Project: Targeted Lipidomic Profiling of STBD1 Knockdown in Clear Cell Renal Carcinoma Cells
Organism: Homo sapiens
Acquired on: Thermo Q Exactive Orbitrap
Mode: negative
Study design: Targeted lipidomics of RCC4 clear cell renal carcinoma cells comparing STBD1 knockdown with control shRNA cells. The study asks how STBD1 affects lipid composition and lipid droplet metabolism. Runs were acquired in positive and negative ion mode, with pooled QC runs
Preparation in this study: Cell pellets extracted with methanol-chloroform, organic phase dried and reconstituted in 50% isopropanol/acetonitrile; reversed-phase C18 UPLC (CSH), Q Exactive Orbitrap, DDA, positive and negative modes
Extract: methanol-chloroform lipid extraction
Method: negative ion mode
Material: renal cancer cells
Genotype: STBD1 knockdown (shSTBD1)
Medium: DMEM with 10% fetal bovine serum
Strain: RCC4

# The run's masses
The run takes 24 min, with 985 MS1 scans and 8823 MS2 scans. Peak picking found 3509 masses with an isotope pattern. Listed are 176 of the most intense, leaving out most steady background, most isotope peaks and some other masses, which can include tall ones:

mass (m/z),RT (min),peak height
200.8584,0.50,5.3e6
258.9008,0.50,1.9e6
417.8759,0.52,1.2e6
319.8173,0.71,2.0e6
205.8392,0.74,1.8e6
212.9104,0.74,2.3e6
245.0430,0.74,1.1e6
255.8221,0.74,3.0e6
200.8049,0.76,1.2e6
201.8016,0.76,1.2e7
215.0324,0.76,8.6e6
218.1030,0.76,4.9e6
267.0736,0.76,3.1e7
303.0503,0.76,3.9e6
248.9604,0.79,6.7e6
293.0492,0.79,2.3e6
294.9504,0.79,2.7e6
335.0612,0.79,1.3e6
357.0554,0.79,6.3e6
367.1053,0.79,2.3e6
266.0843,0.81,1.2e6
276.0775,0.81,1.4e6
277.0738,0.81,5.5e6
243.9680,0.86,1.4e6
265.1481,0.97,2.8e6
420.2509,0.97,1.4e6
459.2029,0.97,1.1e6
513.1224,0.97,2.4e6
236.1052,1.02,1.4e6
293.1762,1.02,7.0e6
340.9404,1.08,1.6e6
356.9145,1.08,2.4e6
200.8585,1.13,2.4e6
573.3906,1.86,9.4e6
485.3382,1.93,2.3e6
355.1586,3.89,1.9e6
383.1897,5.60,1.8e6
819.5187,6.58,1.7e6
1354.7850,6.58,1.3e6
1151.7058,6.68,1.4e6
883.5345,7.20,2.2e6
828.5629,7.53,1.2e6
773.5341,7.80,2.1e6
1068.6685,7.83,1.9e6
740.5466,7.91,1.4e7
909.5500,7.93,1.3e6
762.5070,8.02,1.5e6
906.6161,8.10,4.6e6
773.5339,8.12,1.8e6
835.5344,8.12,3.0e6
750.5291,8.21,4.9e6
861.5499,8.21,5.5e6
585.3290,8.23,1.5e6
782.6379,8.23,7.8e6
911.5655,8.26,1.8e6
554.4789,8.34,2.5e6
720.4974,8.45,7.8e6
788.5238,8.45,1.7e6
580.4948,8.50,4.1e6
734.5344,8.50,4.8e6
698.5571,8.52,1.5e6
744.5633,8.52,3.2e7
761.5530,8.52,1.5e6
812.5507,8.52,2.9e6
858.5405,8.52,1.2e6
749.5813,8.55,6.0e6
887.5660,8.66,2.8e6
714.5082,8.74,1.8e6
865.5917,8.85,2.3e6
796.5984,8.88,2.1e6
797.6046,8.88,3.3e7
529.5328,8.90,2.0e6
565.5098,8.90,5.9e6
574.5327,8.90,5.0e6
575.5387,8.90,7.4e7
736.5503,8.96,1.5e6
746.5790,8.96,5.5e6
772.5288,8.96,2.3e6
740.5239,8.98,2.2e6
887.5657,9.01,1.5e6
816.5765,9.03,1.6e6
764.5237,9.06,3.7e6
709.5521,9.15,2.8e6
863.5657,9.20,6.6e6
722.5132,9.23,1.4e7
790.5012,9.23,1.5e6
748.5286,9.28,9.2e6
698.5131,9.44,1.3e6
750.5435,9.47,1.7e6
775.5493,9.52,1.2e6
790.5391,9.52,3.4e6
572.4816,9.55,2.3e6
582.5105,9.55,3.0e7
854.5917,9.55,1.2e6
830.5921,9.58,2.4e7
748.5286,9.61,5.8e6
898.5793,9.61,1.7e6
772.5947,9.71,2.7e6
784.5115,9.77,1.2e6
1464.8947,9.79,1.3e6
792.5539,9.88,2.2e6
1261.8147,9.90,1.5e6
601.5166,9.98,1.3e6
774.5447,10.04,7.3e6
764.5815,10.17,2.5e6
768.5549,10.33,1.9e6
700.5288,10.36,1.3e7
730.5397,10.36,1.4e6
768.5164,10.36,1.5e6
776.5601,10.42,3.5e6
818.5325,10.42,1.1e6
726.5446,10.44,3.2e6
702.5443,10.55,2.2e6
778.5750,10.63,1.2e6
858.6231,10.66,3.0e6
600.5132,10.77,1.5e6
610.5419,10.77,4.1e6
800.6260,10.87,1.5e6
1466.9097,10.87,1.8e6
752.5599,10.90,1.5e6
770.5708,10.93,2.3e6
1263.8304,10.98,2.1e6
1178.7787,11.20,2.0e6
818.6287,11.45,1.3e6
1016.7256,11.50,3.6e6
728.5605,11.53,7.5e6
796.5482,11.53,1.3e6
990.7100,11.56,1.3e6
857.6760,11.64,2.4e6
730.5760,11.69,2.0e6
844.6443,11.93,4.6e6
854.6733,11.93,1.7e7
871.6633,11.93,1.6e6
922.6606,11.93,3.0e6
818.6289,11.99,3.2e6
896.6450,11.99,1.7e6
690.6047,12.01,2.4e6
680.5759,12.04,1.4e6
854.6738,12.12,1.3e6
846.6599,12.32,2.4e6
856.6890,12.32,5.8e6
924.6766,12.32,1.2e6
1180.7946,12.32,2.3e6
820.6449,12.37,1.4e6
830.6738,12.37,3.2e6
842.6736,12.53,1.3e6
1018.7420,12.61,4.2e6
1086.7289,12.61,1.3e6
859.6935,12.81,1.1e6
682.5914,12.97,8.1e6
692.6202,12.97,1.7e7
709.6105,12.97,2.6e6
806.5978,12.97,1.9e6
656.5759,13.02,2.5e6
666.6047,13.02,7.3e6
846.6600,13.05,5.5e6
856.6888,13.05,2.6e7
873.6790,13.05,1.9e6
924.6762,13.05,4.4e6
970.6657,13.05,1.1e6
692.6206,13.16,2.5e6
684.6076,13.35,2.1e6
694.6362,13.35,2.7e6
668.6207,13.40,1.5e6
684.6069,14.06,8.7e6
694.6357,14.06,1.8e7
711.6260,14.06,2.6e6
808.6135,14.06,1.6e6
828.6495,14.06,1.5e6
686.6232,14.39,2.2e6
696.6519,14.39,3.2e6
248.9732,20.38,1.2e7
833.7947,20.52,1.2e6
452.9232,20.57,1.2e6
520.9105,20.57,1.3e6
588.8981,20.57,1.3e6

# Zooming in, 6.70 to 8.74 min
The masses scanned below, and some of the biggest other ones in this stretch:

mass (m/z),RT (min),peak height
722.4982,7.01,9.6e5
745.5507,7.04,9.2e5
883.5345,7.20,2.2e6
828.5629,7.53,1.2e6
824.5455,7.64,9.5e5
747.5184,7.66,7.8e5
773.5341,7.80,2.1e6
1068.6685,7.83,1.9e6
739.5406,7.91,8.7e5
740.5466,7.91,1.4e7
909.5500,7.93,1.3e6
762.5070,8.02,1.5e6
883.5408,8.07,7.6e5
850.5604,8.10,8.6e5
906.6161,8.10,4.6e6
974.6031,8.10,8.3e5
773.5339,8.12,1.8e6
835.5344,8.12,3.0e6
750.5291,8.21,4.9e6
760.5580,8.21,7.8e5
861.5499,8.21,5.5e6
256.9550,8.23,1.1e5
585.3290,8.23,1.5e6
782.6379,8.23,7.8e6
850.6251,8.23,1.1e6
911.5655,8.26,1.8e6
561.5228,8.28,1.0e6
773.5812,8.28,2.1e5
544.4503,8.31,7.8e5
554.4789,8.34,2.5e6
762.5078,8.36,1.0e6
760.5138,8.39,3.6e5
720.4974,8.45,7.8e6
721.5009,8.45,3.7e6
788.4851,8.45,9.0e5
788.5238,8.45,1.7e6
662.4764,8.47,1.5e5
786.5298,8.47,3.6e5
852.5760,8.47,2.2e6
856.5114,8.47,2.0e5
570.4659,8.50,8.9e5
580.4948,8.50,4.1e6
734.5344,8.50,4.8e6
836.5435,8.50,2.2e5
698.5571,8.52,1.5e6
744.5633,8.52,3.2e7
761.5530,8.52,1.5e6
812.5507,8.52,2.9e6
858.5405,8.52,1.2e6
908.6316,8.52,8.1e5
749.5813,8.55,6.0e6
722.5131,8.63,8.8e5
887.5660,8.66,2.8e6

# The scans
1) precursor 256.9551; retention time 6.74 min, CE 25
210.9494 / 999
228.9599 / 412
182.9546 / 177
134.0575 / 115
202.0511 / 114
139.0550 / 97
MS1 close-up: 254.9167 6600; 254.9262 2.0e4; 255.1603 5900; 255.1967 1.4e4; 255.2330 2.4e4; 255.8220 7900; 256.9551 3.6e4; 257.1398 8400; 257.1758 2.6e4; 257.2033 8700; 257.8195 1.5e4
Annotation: Likely inorganic or metal-containing ion. The spectrum may be mixed.

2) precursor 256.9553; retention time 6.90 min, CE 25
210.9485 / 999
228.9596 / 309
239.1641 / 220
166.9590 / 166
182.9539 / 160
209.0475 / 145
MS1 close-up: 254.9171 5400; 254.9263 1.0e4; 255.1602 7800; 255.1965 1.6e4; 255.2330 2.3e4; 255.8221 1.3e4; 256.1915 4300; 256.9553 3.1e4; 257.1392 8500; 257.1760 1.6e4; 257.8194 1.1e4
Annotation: Likely inorganic or metal-containing ion.

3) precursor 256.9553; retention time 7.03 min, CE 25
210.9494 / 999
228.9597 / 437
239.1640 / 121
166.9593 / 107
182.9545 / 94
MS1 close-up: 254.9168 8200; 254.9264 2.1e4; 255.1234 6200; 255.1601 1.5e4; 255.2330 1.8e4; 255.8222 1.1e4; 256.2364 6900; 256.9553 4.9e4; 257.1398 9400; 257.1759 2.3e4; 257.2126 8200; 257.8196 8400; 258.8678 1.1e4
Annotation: Likely inorganic or metal-containing ion.

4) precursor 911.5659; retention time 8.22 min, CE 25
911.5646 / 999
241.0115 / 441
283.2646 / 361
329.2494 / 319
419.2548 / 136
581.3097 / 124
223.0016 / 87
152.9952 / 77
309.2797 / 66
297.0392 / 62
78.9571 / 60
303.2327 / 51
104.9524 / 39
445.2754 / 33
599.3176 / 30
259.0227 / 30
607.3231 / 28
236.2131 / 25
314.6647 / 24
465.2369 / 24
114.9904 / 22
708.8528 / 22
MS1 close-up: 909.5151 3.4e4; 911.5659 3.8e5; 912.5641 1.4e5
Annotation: [M-H]- of PI 18:0_22:5, C49H85O13P (rule-based lipid annotation). Chain lengths come from the fragments; sn-positions and double-bond positions are open.
Peak formulas, by exact mass: 152.9952 = C3H6O5P-; 223.0016 = C6H8O7P-; 241.0115 = C6H10O8P-; 259.0227 = C6H12O9P-; 283.2646 = C18H35O2-; 303.2327 = C20H31O2-; 309.2797 = C20H37O2-; 329.2494 = C22H33O2-; 445.2754 = C30H37O3-; 581.3097 = C27H50O11P-; 911.5646 = precursor

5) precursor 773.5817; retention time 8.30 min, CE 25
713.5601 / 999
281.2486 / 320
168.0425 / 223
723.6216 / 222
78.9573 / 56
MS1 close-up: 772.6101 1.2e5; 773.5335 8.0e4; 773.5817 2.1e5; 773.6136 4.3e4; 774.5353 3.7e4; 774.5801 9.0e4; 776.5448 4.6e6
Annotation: Fragments are those of a sphingomyelin. Mass fits SM 36:2;O2, C41H81N2O6P, as [M+HCOO]-.
Peak formulas, by exact mass: 168.0425 = C4H11NO4P-; 281.2486 = C18H33O2-; 713.5601 = C40H78N2O6P- (loss of C2H4O2)

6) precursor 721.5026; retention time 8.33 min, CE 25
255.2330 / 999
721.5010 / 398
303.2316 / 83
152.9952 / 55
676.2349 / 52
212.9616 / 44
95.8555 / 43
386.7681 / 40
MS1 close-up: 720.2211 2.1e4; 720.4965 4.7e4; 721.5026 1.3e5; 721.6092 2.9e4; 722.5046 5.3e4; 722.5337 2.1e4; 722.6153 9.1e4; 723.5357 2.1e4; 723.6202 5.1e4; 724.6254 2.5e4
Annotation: Lipid: PG 16:0_16:0 (C38H75O10P, [M-H]-). Branching and the place of the chain on the backbone are not determined.
Peak formulas, by exact mass: 152.9952 = C3H6O5P-; 255.2330 = C16H31O2-; 721.5010 = precursor

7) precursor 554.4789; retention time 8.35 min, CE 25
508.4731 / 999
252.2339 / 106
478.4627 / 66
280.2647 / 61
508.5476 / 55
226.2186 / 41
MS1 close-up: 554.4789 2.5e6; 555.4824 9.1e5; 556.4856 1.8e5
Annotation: Composition C33H64NO5-; not identified further. Likely class: Sphingolipids.
Peak formulas, by exact mass: 252.2339 = C16H30NO-; 280.2647 = C18H34NO-; 478.4627 = C31H60NO2- (loss of C2H4O3); 508.4731 = C32H62NO3- (loss of CH2O2)

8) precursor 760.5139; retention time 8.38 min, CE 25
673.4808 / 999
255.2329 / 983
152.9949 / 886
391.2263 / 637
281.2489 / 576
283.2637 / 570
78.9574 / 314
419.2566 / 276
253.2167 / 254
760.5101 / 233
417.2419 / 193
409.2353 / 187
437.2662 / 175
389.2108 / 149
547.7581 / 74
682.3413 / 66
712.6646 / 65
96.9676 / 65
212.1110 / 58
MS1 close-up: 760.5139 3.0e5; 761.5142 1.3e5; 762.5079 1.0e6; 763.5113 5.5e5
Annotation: phosphatidylserine; PS 34:1; C40H76NO10P; [M-H]-. Only the total of carbons and double bonds is known.
Peak formulas, by exact mass: 152.9949 = C3H6O5P-; 253.2167 = C16H29O2-; 255.2329 = C16H31O2-; 281.2489 = C18H33O2-; 283.2637 = C18H35O2-; 389.2108 = C19H34O6P-; 391.2263 = C19H36O6P-; 409.2353 = C19H38O7P-; 417.2419 = C21H38O6P-; 419.2566 = C21H40O6P-; 437.2662 = C21H42O7P-; 673.4808 = C37H70O8P- (loss of C3H5NO2); 760.5101 = precursor

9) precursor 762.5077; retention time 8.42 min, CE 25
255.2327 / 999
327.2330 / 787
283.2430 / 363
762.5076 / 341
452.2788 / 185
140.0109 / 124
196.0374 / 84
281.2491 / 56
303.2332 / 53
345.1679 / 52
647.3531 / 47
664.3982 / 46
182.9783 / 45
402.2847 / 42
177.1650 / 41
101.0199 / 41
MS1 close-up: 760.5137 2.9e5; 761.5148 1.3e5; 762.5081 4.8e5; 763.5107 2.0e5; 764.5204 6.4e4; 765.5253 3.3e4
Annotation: PE 16:0_22:6, C43H74NO8P, [M-H]-; phosphatidylethanolamine by its class-specific fragments. Double-bond positions are not determined.
Peak formulas, by exact mass: 140.0109 = C2H7NO4P-; 177.1650 = C13H21-; 196.0374 = C5H11NO5P-; 255.2327 = C16H31O2-; 281.2491 = C18H33O2-; 283.2430 = C21H31-; 303.2332 = C20H31O2-; 327.2330 = C22H31O2-; 345.1679 = C13H30O8P-; 452.2788 = C21H43NO7P-; 664.3982 = C36H59NO8P- (loss of C7H14); 762.5076 = precursor

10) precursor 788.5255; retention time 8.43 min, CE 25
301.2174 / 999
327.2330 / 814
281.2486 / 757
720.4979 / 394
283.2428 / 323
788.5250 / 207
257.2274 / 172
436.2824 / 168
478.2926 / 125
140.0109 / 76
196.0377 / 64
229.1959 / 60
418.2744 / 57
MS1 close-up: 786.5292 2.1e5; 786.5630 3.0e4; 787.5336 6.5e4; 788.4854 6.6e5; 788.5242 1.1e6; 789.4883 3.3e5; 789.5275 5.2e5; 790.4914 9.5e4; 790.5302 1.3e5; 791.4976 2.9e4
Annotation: The fragments point to phosphatidylethanolamine: PE 18:1_22:6, C45H76NO8P, [M-H]-.
Peak formulas, by exact mass: 140.0109 = C2H7NO4P-; 196.0377 = C5H11NO5P-; 229.1959 = C17H25-; 257.2274 = C19H29-; 281.2486 = C18H33O2-; 283.2428 = C21H31-; 301.2174 = C20H29O2-; 327.2330 = C22H31O2-; 418.2744 = C28H36NO2-; 436.2824 = C21H43NO6P-; 478.2926 = C23H45NO7P-; 720.4979 = C41H71NO7P- (loss of C4H4O); 788.5250 = precursor

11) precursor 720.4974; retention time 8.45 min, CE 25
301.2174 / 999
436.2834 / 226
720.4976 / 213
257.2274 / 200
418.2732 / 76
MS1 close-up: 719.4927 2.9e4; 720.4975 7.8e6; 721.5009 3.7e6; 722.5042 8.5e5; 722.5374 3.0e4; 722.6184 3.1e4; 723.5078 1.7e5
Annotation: Composition C41H71NO7P-; not identified further.
Peak formulas, by exact mass: 257.2274 = C19H29-; 301.2174 = C20H29O2-; 418.2732 = C21H41NO5P-; 436.2834 = C21H43NO6P-; 720.4976 = precursor

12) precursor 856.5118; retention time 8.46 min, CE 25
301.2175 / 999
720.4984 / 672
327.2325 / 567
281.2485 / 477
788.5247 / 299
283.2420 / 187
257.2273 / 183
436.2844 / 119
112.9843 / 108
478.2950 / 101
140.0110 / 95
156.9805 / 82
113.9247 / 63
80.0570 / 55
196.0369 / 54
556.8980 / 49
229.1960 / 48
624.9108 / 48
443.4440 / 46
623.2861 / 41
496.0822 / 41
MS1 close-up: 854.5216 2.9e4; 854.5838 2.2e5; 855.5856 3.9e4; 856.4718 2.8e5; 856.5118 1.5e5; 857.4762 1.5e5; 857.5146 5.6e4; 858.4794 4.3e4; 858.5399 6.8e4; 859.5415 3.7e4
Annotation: Elutes with scan 10, and together they fit one molecule, C45H76NO8P, as [M-H]- there and [M-H+HCOONa]- here. [M-H+HCOONa]- of PE 40:7, C45H76NO8P. Another ion of the same compound would help confirm this.
Peak formulas, by exact mass: 196.0369 = C10H7NNaO2-; 229.1960 = C17H25-; 257.2273 = C19H29-; 281.2485 = C18H33O2-; 301.2175 = C20H29O2-; 327.2325 = C22H31O2-; 720.4984 = C41H71NO7P-; 788.5247 = C45H75NO8P- (loss of CHNaO2)

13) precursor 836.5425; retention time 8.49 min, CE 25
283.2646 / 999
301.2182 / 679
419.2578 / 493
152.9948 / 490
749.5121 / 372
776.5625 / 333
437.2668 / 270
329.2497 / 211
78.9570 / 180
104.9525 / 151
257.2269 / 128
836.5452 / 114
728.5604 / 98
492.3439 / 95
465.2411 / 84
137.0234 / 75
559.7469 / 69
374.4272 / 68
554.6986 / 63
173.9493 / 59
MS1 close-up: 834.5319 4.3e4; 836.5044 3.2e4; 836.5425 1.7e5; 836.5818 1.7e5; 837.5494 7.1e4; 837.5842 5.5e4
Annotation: Composition C46H79NO10P-; not identified further. Likely class: Glycerophospholipids.
Peak formulas, by exact mass: 137.0234 = C7H5O3-; 152.9948 = C3H6O5P-; 257.2269 = C19H29-; 283.2646 = C18H35O2-; 301.2182 = C20H29O2-; 437.2668 = C21H42O7P-; 465.2411 = C25H38O6P-; 749.5121 = C43H74O8P- (loss of C3H5NO2); 836.5452 = precursor

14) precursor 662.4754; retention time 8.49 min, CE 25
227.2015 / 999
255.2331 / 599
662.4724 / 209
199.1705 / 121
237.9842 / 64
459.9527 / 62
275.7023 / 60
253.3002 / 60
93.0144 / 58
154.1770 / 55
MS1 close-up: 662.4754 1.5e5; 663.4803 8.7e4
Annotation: C35H69NO8P-; most likely C35H70NO8P as [M-H]-. No structure assigned.
Peak formulas, by exact mass: 199.1705 = C12H23O2-; 227.2015 = C14H27O2-; 255.2331 = C16H31O2-; 662.4724 = precursor

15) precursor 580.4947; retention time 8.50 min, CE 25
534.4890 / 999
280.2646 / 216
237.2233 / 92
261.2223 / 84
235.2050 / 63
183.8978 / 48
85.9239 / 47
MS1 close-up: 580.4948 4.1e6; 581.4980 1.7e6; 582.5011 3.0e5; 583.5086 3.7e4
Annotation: Composition C35H66NO5-; not identified further. Likely class: Fatty Acyls.
Peak formulas, by exact mass: 261.2223 = C18H29O-; 280.2646 = C18H34NO-; 534.4890 = C34H64NO3- (loss of CH2O2)

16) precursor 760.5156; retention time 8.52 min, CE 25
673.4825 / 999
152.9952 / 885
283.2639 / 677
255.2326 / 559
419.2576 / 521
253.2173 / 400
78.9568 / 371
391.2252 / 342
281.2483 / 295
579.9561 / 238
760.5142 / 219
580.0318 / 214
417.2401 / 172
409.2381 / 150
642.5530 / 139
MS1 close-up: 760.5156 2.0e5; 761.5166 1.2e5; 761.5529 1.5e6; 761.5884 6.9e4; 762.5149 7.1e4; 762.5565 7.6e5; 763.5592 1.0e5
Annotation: Fragments are those of a phosphatidylserine. Mass fits PS 34:1, C40H76NO10P, as [M-H]-.
Peak formulas, by exact mass: 152.9952 = C3H6O5P-; 253.2173 = C16H29O2-; 255.2326 = C16H31O2-; 281.2483 = C18H33O2-; 283.2639 = C18H35O2-; 391.2252 = C19H36O6P-; 409.2381 = C26H33O4-; 417.2401 = C21H38O6P-; 419.2576 = C21H40O6P-; 673.4825 = C37H70O8P- (loss of C3H5NO2); 760.5142 = precursor

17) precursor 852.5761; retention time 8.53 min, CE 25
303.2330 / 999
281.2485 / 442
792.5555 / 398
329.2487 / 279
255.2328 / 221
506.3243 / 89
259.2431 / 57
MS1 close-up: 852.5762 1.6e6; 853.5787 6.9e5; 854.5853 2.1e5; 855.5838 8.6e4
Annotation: Lipid: PC 38:5 (C46H82NO8P, [M+HCOO]-).
Peak formulas, by exact mass: 255.2328 = C16H31O2-; 259.2431 = C19H31-; 281.2485 = C18H33O2-; 303.2330 = C20H31O2-; 329.2487 = C22H33O2-; 506.3243 = C25H49NO7P-; 792.5555 = C45H79NO8P- (loss of C2H4O2)

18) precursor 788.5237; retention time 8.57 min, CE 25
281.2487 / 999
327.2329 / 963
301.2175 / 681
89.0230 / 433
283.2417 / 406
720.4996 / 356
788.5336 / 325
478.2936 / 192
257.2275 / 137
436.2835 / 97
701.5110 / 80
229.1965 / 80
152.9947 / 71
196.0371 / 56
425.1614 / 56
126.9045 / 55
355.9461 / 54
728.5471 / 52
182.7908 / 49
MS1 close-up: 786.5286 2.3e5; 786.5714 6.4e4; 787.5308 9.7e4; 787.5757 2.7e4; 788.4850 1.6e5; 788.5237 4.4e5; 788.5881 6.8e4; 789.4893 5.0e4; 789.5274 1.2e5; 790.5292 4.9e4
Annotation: Fragments are those of a phosphatidylethanolamine. Mass fits PE 18:1_22:6, C45H76NO8P, as [M-H]-.
Peak formulas, by exact mass: 196.0371 = C5H11NO5P-; 229.1965 = C17H25-; 257.2275 = C19H29-; 281.2487 = C18H33O2-; 301.2175 = C20H29O2-; 327.2329 = C22H31O2-; 436.2835 = C21H43NO6P-; 478.2936 = C23H45NO7P-

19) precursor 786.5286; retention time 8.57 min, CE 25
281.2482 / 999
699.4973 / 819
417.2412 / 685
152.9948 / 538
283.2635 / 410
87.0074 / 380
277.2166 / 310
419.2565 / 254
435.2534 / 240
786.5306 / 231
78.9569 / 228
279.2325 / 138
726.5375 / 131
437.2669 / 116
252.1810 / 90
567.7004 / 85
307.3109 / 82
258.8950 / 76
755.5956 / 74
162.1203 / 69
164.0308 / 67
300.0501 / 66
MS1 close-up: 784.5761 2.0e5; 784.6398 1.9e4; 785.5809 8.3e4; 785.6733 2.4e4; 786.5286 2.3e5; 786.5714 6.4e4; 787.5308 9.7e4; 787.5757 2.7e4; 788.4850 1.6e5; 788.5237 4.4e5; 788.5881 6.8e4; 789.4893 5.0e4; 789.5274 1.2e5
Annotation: The fragments point to phosphatidylserine: PS 18:1_18:1, C42H78NO10P, [M-H]-. Chain lengths come from the fragments; sn-positions and double-bond positions are open.
Peak formulas, by exact mass: 252.1810 = C11H26NO5-; 277.2166 = C18H29O2-; 279.2325 = C18H31O2-; 281.2482 = C18H33O2-; 283.2635 = C18H35O2-; 417.2412 = C21H38O6P-; 419.2565 = C21H40O6P-; 435.2534 = C24H38NO4P-•; 437.2669 = C21H42O7P-; 699.4973 = C39H72O8P- (loss of C3H5NO2); 786.5306 = precursor

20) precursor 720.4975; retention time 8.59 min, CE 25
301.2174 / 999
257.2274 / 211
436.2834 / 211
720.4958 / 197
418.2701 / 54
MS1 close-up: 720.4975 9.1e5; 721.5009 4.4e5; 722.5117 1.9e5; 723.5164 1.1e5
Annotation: Composition C41H71NO7P-; not identified further. Likely class: Glycerophospholipids.
Peak formulas, by exact mass: 257.2274 = C19H29-; 301.2174 = C20H29O2-; 436.2834 = C21H43NO6P-; 720.4958 = precursor

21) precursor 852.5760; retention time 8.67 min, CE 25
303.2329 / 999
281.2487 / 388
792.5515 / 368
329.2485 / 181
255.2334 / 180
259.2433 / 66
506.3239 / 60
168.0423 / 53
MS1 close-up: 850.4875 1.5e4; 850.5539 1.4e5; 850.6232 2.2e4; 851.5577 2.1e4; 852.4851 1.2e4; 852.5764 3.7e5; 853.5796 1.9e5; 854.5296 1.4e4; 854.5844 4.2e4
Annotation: phosphatidylcholine; PC 38:5; C46H82NO8P; [M+HCOO]-. Only the total of carbons and double bonds is known.
Peak formulas, by exact mass: 168.0423 = C4H11NO4P-; 255.2334 = C16H31O2-; 259.2433 = C19H31-; 281.2487 = C18H33O2-; 303.2329 = C20H31O2-; 329.2485 = C22H33O2-; 506.3239 = C25H49NO7P-

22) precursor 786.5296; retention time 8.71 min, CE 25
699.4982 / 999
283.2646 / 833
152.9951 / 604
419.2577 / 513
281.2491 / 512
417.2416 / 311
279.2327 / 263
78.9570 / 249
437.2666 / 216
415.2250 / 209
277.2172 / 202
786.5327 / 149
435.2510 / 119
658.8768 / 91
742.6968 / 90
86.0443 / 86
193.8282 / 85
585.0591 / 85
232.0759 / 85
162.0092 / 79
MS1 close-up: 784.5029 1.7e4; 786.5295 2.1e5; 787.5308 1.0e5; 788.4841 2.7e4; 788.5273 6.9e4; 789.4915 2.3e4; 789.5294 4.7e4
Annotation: PS 36:2, C42H78NO10P, [M-H]-; phosphatidylserine by its class-specific fragments. Only the total of carbons and double bonds is known.
Peak formulas, by exact mass: 152.9951 = C3H6O5P-; 232.0759 = C16H10NO-; 277.2172 = C18H29O2-; 279.2327 = C18H31O2-; 281.2491 = C18H33O2-; 283.2646 = C18H35O2-; 415.2250 = C21H36O6P-; 417.2416 = C21H38O6P-; 419.2577 = C21H40O6P-; 435.2510 = C21H40O7P-; 437.2666 = C21H42O7P-; 699.4982 = C39H72O8P- (loss of C3H5NO2); 786.5327 = precursor

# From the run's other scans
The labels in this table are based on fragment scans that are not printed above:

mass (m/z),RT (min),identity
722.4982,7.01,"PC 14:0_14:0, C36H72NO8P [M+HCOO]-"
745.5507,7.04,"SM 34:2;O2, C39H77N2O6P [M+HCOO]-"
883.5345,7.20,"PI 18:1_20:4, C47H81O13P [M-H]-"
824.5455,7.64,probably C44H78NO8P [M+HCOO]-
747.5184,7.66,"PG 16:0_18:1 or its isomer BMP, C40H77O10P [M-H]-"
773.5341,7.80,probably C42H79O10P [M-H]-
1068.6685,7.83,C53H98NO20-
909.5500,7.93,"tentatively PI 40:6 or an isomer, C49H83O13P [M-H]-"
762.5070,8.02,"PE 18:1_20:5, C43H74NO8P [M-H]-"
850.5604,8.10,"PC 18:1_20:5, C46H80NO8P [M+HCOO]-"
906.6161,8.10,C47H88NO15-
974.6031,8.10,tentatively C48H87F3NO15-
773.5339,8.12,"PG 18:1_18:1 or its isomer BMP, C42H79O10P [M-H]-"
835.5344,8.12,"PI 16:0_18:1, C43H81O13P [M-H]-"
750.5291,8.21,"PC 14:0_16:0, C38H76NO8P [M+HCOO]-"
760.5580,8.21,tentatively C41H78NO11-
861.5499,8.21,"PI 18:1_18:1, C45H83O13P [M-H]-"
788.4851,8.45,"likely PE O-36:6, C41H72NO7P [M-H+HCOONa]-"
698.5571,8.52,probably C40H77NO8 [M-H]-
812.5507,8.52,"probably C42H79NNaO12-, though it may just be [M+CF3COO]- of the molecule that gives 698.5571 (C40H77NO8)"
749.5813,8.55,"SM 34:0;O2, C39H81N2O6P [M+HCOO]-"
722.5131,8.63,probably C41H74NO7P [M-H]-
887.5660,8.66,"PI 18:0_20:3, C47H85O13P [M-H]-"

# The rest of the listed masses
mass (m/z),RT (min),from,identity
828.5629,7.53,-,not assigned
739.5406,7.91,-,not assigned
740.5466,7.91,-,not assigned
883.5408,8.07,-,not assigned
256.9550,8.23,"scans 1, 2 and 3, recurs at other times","probably an inorganic or metal-containing ion (perhaps background, or a peak's tail)"
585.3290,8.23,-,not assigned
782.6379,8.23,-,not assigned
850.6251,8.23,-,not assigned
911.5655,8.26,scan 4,"PI 18:0_22:5, C49H85O13P [M-H]-"
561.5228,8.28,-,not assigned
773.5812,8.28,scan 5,"SM 36:2;O2, C41H81N2O6P [M+HCOO]-"
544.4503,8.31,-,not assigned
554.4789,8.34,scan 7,C33H64NO5-
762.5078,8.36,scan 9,"PE 16:0_22:6, C43H74NO8P [M-H]-"
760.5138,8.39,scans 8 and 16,"PS 34:1, C40H76NO10P [M-H]-"
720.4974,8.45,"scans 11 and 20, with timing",probably [M-H]- of the molecule that gives 788.4851 (likely PE O-36:6)
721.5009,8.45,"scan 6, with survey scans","probably an isotope peak of 720.4974, and not the ion that its scan alone suggests"
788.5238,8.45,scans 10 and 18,"PE 18:1_22:6, C45H76NO8P [M-H]-"
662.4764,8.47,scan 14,probably C35H70NO8P [M-H]-
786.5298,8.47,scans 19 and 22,"PS 18:1_18:1, C42H78NO10P [M-H]-"
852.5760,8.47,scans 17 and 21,"PC 38:5, C46H82NO8P [M+HCOO]-"
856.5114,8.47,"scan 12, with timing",probably [M-H+HCOONa]- of the molecule that gives 788.5238 (PE 18:1_22:6)
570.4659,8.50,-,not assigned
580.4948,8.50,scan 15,C35H66NO5-
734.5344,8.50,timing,probably [M+Cl]- of the molecule that gives 698.5571 (C40H77NO8)
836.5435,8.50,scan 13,C46H79NO10P-
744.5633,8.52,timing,probably [M+HCOO]- of the molecule that gives 698.5571 (C40H77NO8)
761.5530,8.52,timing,probably [M+NO3]- of the molecule that gives 698.5571 (C40H77NO8)
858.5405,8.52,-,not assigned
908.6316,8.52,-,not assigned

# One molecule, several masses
- At 8.45 min, 2 masses probably come from one molecule, PE 18:1_22:6 (C45H76NO8P): 788.5238 [M-H]- and 856.5114 [M-H+HCOONa]-.
- At 8.45 min, 2 masses probably come from one molecule, likely PE O-36:6 (C41H72NO7P): 788.4851 [M-H+HCOONa]- and 720.4974 [M-H]-.
- At 8.52 min, 4 masses probably come from one molecule, C40H77NO8: 698.5571 [M-H]-, 744.5633 [M+HCOO]-, 734.5344 [M+Cl]- and 761.5530 [M+NO3]-.